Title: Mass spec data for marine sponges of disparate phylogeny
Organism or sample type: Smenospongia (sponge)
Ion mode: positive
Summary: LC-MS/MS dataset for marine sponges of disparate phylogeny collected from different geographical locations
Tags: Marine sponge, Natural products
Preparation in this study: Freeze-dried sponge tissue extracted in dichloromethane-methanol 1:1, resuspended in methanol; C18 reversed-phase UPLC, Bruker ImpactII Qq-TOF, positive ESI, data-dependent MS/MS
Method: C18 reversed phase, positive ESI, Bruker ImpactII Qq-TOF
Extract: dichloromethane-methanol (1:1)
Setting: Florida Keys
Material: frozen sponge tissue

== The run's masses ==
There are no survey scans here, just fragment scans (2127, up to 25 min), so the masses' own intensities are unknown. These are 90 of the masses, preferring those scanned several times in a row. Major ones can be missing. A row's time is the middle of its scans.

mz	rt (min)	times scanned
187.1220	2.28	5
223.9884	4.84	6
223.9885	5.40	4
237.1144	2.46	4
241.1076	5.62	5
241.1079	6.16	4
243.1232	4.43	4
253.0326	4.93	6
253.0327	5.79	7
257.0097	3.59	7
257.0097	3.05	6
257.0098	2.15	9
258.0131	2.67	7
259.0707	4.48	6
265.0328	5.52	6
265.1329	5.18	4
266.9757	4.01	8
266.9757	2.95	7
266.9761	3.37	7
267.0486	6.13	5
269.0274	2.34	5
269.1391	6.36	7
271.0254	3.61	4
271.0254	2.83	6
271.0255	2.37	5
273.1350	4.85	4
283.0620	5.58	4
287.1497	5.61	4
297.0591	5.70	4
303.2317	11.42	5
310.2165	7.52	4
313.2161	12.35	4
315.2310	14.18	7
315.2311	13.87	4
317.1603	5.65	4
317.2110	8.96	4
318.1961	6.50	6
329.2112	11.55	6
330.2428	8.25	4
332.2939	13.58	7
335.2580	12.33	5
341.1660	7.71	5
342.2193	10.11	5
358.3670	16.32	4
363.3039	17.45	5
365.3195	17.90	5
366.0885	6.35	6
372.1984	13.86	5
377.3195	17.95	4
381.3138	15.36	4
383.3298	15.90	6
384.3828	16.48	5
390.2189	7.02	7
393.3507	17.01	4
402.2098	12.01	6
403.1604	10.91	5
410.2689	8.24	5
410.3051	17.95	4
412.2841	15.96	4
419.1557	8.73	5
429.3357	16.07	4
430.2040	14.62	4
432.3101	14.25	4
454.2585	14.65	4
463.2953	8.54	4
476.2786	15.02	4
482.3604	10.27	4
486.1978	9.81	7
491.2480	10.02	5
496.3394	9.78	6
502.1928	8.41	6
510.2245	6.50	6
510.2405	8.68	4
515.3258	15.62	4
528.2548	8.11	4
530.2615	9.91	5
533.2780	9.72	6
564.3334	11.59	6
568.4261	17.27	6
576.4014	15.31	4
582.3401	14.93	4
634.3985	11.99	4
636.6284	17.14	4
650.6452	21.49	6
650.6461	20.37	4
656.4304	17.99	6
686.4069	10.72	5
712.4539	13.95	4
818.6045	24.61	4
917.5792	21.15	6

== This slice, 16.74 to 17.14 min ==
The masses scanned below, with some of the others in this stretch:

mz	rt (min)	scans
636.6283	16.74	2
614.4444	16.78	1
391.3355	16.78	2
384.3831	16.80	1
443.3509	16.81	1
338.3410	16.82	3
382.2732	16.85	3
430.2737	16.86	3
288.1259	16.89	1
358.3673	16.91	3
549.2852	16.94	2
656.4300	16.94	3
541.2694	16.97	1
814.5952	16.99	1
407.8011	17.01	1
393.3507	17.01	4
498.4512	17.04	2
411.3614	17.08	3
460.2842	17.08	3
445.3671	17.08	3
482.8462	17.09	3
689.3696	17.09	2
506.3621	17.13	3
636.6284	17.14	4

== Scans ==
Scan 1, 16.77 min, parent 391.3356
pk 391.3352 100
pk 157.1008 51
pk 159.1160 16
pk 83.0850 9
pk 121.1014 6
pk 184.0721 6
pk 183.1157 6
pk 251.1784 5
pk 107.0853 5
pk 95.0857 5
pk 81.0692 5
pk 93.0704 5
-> Ion formula probably C29H43+. Another ion of the same compound would help confirm this.

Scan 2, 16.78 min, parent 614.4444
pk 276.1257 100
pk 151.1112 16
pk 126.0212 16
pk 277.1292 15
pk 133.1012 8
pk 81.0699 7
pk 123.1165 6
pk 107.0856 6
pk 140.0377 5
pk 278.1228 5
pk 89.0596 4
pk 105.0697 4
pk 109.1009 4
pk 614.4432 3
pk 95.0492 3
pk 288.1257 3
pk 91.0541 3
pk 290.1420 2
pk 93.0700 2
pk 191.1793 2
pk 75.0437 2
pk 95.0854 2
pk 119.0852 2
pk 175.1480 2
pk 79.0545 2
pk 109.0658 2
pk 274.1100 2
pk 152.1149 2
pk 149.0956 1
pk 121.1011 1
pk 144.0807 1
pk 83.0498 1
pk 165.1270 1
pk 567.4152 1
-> Fragments with one fitting formula: 133.1012 C10H13+, 123.1165 C9H15+, 107.0856 C8H11+, 81.0699 C6H9+. No confident formula. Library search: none.

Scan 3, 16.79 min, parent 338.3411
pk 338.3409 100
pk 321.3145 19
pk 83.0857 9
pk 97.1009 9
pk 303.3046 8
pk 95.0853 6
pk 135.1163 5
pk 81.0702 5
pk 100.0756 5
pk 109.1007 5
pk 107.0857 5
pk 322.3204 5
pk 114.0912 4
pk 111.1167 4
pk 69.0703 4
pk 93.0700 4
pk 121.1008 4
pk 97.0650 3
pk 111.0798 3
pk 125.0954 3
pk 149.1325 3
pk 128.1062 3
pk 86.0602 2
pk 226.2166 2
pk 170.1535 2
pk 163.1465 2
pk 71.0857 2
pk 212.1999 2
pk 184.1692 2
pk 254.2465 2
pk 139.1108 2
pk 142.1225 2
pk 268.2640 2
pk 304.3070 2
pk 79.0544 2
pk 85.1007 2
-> Ion C22H44NO+, likely [M+H]+ of C22H43NO; structure open. Class: Fatty Acyls.

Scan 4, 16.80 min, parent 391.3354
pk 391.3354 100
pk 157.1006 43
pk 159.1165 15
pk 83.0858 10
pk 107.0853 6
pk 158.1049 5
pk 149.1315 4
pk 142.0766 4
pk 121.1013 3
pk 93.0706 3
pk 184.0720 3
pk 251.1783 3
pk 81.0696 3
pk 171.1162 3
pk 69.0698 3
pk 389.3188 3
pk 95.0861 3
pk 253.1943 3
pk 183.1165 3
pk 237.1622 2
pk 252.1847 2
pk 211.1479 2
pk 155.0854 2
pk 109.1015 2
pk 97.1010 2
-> Ion formula probably C29H43+. Another ion of the same compound would help confirm this.

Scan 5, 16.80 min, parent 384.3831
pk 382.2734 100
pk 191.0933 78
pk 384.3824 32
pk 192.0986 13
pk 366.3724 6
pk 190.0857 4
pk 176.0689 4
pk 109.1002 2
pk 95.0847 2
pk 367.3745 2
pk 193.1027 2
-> Ion formula probably C24H50NO2+.

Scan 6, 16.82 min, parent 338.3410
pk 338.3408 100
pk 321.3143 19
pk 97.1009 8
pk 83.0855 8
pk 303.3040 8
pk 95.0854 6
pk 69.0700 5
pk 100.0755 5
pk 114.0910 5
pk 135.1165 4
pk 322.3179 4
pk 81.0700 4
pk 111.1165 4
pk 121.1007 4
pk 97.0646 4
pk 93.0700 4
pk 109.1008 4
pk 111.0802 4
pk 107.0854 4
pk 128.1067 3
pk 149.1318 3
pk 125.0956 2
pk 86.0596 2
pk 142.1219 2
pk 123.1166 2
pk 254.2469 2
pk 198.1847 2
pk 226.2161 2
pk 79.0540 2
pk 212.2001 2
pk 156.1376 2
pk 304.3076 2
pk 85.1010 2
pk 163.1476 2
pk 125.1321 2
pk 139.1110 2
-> Ion C22H44NO+, likely [M+H]+ of C22H43NO; structure open. Class: Fatty Acyls.

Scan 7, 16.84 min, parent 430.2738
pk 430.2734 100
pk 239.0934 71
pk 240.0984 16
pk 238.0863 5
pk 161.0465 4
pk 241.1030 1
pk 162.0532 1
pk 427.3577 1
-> Ion C29H36NO2+, likely [M+H]+ of C29H35NO2; structure open.
Ranked candidates for C29H35NO2 [M+H]+: CC1=CCCC2C1(C)CCC(C)C2(C)Cc1cc(O)cc2nc(Cc3ccccc3)oc12 (in silico) (14%); something else (86%)

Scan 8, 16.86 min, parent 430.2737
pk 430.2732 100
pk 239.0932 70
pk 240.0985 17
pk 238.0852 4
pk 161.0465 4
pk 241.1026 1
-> Ion C29H36NO2+, likely [M+H]+ of C29H35NO2; structure open.
Ranked candidates for C29H35NO2 [M+H]+: CC1=CCCC2C1(C)CCC(C)C2(C)Cc1cc(O)cc2nc(Cc3ccccc3)oc12 (in silico) (14%); something else (86%)

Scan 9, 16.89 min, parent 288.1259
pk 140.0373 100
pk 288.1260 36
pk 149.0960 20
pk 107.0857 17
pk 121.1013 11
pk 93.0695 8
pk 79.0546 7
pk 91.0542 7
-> Ion formula probably C13H22NO4S+.

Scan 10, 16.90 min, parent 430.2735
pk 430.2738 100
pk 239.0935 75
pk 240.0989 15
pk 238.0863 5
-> Ion C29H36NO2+, likely [M+H]+ of C29H35NO2; structure open.
Ranked candidates for C29H35NO2 [M+H]+: CC1=CCCC2C1(C)CCC(C)C2(C)Cc1cc(O)cc2nc(Cc3ccccc3)oc12 (in silico) (14%); something else (86%)

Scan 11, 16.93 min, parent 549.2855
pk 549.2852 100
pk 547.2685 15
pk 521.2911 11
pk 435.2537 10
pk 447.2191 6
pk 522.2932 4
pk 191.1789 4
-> Precursor loses CO to 521.2911. Ion formula probably C34H37N4O3+. A better scan would help confirm this.

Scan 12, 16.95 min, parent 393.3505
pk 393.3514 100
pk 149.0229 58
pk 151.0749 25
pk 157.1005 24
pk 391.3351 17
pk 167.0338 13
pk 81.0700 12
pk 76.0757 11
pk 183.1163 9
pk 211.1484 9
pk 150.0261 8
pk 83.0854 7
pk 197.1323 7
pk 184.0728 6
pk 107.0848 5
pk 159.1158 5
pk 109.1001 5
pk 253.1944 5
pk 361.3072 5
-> Ion formula probably C29H45+. A better scan would help confirm this.

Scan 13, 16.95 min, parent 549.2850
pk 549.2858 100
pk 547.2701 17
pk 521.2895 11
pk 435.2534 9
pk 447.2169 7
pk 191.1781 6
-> Precursor loses CO to 521.2895. Ion formula probably C34H37N4O3+. Class: Tetrapyrroles and derivatives.

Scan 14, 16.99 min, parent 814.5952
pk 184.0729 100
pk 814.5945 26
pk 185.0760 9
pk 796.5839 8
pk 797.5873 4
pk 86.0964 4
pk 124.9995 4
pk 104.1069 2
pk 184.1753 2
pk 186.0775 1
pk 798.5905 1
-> Ion formula probably C45H85NO9P+. Another ion of the same compound would help confirm this.

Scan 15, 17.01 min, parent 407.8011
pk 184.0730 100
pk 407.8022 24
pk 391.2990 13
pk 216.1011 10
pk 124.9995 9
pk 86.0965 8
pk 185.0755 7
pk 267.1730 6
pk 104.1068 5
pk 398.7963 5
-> Fragments with one fitting formula: 104.1068 C5H14NO+, 86.0965 C5H12N+. No confident formula. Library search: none.

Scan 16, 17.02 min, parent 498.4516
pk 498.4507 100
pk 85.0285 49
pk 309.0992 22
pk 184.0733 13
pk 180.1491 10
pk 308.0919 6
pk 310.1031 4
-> The ion is C30H60NO4+. A better scan would help confirm this.

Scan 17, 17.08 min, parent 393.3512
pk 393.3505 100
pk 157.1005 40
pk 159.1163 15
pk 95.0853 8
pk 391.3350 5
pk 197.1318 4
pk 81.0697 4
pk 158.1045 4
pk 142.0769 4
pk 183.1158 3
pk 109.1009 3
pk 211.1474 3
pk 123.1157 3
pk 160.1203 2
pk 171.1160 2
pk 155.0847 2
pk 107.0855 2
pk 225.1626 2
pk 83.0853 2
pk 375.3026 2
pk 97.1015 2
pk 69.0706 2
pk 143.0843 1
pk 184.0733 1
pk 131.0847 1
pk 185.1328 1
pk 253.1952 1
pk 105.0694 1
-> Ion formula probably C29H45+. A better scan would help confirm this.

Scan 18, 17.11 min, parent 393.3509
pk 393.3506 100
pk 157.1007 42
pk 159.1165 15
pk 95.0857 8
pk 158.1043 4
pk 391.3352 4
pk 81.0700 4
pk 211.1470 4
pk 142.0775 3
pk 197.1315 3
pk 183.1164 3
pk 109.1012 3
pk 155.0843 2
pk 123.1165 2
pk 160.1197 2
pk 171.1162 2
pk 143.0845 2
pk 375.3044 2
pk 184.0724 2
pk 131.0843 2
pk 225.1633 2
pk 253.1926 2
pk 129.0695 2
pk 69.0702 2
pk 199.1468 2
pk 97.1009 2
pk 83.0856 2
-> Ion formula probably C29H45+. Another ion of the same compound would help confirm this.

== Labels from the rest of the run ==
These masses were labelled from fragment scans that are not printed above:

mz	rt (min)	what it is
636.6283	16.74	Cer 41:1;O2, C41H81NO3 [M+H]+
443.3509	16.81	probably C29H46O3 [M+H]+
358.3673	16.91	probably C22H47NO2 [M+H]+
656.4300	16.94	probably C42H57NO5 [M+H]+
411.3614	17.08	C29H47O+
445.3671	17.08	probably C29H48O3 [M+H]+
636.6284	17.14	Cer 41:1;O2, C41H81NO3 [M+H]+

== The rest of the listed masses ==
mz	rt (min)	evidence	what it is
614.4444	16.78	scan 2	unlabelled
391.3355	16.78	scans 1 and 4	tentatively C29H43+
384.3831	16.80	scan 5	tentatively C24H50NO2+
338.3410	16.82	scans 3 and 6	probably C22H43NO [M+H]+
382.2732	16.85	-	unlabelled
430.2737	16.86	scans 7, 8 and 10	probably C29H35NO2 [M+H]+
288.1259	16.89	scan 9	tentatively C13H22NO4S+
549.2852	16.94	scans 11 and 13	tentatively C34H37N4O3+
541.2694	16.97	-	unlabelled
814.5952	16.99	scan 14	tentatively C45H85NO9P+
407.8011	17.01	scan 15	unlabelled
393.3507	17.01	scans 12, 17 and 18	tentatively C29H45+
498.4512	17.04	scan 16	probably C30H60NO4+
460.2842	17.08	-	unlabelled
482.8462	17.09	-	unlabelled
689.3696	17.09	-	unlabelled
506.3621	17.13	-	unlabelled